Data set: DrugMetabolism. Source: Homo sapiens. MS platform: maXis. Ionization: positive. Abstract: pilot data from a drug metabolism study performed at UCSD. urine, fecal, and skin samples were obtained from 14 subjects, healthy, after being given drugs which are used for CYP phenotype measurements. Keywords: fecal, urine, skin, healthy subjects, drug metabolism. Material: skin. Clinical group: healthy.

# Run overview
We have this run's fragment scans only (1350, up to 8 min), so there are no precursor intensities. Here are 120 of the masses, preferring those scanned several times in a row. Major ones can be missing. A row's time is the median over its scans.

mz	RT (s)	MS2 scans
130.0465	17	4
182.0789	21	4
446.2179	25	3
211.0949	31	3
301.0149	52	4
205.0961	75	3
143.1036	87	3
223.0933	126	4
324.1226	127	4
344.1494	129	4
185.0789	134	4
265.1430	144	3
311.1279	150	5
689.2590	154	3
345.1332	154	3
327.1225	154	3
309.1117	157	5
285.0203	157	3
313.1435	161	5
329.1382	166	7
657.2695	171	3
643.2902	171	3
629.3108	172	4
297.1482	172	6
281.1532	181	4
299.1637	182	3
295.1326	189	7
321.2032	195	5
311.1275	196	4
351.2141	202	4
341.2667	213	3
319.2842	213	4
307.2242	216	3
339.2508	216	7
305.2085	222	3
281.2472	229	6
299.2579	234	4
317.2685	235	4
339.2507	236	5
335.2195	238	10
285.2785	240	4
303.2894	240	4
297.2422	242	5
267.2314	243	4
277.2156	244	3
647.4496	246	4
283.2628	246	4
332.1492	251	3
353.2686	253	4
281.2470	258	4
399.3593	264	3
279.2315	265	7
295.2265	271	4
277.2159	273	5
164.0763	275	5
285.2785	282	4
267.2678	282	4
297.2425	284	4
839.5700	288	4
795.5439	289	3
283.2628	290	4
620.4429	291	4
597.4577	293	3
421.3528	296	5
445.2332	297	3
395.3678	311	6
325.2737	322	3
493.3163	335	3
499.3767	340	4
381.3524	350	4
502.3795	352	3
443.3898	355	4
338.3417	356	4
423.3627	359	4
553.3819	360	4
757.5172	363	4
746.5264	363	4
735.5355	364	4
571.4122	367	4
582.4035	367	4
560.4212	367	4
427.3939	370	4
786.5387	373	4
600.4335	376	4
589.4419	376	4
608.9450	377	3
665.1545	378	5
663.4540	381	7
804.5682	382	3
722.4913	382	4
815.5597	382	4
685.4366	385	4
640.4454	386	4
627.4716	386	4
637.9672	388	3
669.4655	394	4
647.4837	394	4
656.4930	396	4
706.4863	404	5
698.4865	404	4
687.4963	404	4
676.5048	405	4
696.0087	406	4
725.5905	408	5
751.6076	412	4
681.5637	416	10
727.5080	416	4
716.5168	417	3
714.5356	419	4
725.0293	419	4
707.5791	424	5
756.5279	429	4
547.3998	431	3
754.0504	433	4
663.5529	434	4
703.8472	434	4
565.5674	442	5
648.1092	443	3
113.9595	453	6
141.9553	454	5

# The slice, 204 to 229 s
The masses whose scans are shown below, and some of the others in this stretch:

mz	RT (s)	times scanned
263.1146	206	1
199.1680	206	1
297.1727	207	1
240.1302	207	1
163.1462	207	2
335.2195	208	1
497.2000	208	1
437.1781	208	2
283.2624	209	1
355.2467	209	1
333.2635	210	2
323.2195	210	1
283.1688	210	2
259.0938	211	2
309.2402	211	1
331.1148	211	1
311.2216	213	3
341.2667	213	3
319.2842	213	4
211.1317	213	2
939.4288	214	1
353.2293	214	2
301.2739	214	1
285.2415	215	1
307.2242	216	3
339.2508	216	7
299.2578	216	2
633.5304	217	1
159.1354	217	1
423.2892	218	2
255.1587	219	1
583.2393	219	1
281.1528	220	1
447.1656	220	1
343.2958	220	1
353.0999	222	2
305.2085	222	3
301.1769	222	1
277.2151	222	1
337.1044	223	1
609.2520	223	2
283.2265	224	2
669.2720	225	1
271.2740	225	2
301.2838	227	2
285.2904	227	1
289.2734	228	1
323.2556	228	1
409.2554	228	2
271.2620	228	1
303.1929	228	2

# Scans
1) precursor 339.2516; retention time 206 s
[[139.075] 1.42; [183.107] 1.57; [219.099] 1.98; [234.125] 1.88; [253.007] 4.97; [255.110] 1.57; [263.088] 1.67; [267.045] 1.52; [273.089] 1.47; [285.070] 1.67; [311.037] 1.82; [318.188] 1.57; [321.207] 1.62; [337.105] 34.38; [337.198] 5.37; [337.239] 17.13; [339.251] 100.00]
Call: Tentative composition C18H36NaO4+. A better scan would help confirm this.

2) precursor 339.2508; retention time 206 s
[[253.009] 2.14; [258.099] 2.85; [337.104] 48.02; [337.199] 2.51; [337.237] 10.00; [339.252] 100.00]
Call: Tentative composition C18H36NaO4+. A better scan would help confirm this.

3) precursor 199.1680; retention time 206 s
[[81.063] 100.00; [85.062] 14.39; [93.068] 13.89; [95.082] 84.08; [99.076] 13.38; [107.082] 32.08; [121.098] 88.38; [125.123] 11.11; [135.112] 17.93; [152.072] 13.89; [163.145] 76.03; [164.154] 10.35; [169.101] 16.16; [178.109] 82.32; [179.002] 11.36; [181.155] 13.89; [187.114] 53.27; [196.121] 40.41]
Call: Mass differences fit H2O to 181.155, 2 H2O to 163.145.

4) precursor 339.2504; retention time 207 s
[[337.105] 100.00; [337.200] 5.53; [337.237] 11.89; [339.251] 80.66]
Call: Tentative composition C18H36NaO4+.

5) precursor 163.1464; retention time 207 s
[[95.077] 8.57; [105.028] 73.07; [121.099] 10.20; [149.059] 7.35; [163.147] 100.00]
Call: Tentative composition C12H19+. May be an in-source fragment.

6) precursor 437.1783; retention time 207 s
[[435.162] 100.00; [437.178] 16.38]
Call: C20H30NaO9+; most likely C20H30O9 as [M+Na]+. No structure assigned.

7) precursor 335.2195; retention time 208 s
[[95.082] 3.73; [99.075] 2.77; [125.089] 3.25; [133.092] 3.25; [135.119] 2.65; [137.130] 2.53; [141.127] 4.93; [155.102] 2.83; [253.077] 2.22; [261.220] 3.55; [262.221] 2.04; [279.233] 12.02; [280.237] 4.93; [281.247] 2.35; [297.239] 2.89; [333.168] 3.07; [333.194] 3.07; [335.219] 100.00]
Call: Tentative composition C20H31O4+. A better scan would help confirm this.

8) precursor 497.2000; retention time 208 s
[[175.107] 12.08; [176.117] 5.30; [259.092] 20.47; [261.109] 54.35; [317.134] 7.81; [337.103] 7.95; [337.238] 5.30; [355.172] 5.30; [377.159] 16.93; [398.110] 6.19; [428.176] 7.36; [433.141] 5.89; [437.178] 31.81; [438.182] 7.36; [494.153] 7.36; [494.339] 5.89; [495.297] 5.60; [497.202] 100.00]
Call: Tentative composition C22H34NaO11+. A better scan would help confirm this. Estimated probability 0.72.
Assigned peaks: 175.107 C10H16NaO+; 259.092 C13H16NaO4+; 317.134 C16H22NaO5+; 497.202 precursor

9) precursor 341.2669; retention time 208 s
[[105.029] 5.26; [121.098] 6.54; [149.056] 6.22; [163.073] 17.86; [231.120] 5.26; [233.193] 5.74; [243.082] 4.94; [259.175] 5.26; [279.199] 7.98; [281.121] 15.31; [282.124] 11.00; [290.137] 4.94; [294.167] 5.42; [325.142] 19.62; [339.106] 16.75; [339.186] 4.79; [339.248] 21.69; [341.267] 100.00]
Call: Composition C18H38NaO4+; not identified further. This ion alone may not settle the call.

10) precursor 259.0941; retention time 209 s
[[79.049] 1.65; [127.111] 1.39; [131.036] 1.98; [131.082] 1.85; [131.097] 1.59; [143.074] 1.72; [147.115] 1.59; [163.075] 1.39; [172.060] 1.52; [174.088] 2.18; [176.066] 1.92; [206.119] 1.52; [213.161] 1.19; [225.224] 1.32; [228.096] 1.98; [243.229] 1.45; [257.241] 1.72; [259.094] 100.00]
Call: Tentative composition C13H16NaO4+. A better scan would help confirm this.

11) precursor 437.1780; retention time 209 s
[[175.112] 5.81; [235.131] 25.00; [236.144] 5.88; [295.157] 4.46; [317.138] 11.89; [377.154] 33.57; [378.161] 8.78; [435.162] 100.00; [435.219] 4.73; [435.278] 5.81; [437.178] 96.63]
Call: C20H30NaO9+; most likely C20H30O9 as [M+Na]+. No structure assigned.

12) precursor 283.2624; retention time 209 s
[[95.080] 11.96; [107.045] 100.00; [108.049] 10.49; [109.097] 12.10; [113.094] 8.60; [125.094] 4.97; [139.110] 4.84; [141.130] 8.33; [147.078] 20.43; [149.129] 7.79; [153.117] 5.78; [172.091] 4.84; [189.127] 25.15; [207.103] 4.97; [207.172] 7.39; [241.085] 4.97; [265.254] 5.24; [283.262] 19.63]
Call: Composition C18H35O2+; not identified further. A better scan would help confirm this. Some main peaks are unassigned, so the spectrum may be mixed.

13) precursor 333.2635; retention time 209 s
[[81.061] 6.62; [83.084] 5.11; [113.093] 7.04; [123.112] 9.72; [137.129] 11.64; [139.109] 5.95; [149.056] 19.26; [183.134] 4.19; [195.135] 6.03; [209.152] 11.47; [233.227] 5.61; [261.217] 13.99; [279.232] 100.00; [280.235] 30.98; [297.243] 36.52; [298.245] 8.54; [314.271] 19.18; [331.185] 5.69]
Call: C18H37O5+; most likely C18H36O5 as [M+H]+. No structure assigned. Estimated probability 0.93.
Assigned peaks: 83.084 C6H11+; 233.227 C17H29+; 279.232 C18H31O2+; 297.243 C18H33O3+
Candidates for C18H36O5 [M+H]+, with the chance of each: 9,10,12-trihydroxyoctadecanoic acid, CCCCCCC(O)CC(O)C(O)CCCCCCCC(=O)O, p=0.10; Isophloionolic acid, O=C(O)CCCCCCCC(O)C(O)CCCCCCCCO, p=0.10; 9,10,13-trihydroxystearic acid, CCCCCC(O)CCC(O)C(O)CCCCCCCC(=O)O, p=0.06; other, p=0.74

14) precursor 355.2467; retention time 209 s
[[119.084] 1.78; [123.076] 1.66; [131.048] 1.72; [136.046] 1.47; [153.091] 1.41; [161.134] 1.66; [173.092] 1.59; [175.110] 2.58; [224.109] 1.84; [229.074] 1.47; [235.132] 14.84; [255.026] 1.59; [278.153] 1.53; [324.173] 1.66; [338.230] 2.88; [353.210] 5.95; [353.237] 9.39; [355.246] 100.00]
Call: Appears at about the same time as scan 13, and the two masses fit one molecule, C18H36O5, as [M+H]+ there and [M+Na]+ here. So this ion is probably C18H36NaO5+.

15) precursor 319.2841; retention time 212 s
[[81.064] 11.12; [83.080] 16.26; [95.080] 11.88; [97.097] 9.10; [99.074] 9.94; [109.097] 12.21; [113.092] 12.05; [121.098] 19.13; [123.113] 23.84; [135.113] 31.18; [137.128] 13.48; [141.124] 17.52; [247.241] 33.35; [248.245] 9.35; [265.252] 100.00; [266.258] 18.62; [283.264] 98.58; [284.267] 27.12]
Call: C18H39O4+; most likely C18H38O4 as [M+H]+. No structure assigned. Estimated probability 0.96.
Assigned peaks: 247.241 C18H31+; 265.252 C18H33O+; 283.264 C18H35O2+
Candidates for C18H38O4 [M+H]+, with the chance of each: octadecane-1,9,10,18-tetrol, OCCCCCCCCC(O)C(O)CCCCCCCCO, p=0.07; octadecane-1,1,12,18-tetrol, OCCCCCCC(O)CCCCCCCCCCC(O)O, p=0.03; OCCCCCCC(O)CCCCC(O)CCCCCCO (in silico), p=0.03; other, p=0.87

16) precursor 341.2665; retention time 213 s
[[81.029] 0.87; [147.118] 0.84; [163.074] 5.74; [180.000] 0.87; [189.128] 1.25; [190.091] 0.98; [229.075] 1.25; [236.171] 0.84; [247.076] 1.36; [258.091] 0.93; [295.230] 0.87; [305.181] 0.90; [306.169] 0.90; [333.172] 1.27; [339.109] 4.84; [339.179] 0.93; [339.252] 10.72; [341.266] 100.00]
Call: Elutes with scan 15, and together they fit one molecule, C18H38O4, as [M+H]+ there and [M+Na]+ here. So this ion is probably C18H38NaO4+.

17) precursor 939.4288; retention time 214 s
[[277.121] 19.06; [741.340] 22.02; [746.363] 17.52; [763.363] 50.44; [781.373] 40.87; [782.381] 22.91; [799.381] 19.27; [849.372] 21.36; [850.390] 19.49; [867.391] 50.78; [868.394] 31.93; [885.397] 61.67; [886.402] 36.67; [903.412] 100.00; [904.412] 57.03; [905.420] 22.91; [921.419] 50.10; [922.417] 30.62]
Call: Mass differences fit H2O to 921.419, 3 H2O to 885.397.

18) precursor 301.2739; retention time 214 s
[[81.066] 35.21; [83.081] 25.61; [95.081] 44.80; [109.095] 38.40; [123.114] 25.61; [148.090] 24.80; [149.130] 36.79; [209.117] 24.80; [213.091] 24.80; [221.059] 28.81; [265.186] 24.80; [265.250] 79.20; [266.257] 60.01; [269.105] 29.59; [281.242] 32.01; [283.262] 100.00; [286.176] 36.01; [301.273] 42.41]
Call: Composition C18H37O3+; not identified further. Some main peaks are unassigned, so the spectrum may be mixed.

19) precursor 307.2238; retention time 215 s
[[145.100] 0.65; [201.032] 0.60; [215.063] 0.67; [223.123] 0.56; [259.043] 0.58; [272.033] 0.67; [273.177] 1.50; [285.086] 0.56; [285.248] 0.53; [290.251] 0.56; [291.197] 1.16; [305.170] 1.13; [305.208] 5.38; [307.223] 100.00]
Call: Tentative composition C17H32NaO3+. This ion alone may not settle the call.

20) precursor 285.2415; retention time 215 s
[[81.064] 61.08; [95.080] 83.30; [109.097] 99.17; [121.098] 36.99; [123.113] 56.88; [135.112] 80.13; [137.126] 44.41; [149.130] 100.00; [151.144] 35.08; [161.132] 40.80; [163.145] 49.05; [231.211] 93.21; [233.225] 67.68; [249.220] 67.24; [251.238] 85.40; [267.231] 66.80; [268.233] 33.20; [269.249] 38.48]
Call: Composition C17H33O3+; not identified further. Some main peaks are unassigned, so the spectrum may be mixed.

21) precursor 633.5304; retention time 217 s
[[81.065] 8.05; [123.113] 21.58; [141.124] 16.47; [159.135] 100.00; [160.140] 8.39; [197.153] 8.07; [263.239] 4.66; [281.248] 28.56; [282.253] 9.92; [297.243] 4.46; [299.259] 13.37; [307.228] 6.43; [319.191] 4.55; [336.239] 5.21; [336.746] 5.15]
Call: Tentative composition C36H73O8+. The call may need more than this one scan. Some main peaks are unassigned, so the spectrum may be mixed.

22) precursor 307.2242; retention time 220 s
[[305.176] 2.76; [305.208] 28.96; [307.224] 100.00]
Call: Tentative composition C17H32NaO3+. This ion alone may not settle the call.

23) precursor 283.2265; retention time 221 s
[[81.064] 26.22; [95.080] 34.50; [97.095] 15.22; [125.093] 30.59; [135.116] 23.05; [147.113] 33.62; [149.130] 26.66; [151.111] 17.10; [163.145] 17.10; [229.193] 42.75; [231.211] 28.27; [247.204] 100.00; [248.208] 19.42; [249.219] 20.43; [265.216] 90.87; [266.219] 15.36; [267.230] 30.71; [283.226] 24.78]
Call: Composition C17H31O3+; not identified further.

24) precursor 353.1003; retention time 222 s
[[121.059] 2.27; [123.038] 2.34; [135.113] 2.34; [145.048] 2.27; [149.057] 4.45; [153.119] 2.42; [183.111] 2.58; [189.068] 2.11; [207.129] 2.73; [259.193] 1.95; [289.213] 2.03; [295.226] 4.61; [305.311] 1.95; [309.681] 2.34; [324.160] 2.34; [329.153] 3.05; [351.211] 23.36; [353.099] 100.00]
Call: Tentative composition C18H18NaO6+. This ion alone may not settle the call.

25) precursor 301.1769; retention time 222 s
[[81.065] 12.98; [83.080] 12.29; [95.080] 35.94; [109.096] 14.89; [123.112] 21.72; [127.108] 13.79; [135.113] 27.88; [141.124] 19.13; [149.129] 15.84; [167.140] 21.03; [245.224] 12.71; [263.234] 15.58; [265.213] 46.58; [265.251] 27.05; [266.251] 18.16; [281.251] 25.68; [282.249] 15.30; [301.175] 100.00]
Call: Tentative composition C17H26NaO3+. Some main peaks are unassigned, so the spectrum may be mixed.

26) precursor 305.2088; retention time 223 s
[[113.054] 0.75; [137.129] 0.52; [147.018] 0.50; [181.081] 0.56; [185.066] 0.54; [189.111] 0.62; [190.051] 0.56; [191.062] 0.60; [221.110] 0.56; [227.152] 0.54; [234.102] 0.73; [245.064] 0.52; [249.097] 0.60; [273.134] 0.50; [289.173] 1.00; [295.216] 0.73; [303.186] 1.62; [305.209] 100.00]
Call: Composition C17H30NaO3+; not identified further. This ion alone may not settle the call.

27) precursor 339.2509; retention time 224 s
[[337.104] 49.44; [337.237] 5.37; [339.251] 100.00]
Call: Tentative composition C18H36NaO4+.

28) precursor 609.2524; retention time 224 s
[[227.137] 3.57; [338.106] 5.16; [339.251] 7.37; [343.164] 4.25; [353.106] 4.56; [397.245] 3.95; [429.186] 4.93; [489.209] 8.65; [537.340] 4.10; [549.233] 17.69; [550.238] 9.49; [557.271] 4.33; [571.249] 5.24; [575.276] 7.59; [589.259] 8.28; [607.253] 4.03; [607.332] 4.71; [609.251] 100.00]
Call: Tentative composition C28H42NaO13+. A better scan would help confirm this. Estimated probability 0.78.
Assigned peaks: 429.186 C22H30NaO7+; 609.251 precursor

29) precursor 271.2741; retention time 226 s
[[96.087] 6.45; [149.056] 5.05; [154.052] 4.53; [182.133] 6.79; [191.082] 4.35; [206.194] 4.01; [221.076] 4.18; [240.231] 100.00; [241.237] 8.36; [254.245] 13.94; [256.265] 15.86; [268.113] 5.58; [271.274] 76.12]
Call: Tentatively putrescine-C12:0, CCCCCCCCCCCC(=O)NCCCCN or a related isomer (C16H34N2O, [M+H]+). A better scan would help confirm this. Estimated probability 0.54.
Assigned peaks: 240.231 C15H30NO+; 254.245 C16H32NO+; 271.274 precursor

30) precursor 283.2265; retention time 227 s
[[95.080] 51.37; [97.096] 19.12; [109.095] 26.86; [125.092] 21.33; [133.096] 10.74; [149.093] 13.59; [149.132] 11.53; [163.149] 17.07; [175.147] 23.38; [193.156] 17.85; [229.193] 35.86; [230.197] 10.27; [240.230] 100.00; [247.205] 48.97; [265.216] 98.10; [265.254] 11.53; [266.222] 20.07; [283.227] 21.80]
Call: Tentative composition C17H31O3+. Some main peaks are unassigned, so the spectrum may be mixed.

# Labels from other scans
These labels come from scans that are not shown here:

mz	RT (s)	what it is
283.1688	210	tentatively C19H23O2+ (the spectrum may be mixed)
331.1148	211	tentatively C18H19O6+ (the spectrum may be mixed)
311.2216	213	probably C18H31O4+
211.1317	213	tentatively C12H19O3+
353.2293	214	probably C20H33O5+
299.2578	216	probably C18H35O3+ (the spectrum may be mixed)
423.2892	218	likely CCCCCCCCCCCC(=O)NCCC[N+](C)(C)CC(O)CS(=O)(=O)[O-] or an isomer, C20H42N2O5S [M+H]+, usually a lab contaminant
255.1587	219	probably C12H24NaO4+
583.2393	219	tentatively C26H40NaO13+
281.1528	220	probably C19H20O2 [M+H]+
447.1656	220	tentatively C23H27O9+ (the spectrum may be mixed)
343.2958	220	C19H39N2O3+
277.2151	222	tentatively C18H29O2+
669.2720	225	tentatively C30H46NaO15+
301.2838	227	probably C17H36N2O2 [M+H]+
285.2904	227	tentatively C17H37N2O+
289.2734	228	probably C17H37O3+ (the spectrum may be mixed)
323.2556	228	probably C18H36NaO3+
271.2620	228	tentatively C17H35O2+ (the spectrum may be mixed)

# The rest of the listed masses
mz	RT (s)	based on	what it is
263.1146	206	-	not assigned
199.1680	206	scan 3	not assigned
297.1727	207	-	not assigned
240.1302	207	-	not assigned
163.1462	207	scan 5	tentatively C12H19+
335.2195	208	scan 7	tentatively C20H31O4+
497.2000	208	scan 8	tentatively C22H34NaO11+
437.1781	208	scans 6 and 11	probably C20H30O9 [M+Na]+
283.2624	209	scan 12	probably C18H35O2+ (the spectrum may be mixed)
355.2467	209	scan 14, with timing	probably [M+Na]+ of the molecule that gives 333.2635 (C18H36O5)
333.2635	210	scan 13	probably C18H36O5 [M+H]+
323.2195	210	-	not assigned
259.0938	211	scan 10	tentatively C13H16NaO4+
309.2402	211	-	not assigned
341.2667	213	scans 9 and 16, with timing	probably [M+Na]+ of the molecule that gives 319.2842 (C18H38O4)
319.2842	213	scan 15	probably C18H38O4 [M+H]+
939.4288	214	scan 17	not assigned
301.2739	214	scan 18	probably C18H37O3+ (the spectrum may be mixed)
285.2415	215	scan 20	probably C17H33O3+ (the spectrum may be mixed)
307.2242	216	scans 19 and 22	tentatively C17H32NaO3+
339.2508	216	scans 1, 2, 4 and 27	tentatively C18H36NaO4+
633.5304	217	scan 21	tentatively C36H73O8+ (the spectrum may be mixed)
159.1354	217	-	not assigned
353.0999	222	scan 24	tentatively C18H18NaO6+
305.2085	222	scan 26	probably C17H30NaO3+
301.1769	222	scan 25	tentatively C17H26NaO3+ (the spectrum may be mixed)
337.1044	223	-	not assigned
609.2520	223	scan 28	tentatively C28H42NaO13+
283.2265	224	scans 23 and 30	probably C17H31O3+
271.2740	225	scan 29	tentatively putrescine-C12:0 or an isomer, C16H34N2O [M+H]+
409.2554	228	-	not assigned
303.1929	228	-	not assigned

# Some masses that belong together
- At 210 s, 2 masses probably come from one molecule, C18H36O5: 333.2635 [M+H]+ and 355.2467 [M+Na]+.
- At 213 s, 2 masses probably come from one molecule, C18H38O4: 319.2842 [M+H]+ and 341.2667 [M+Na]+.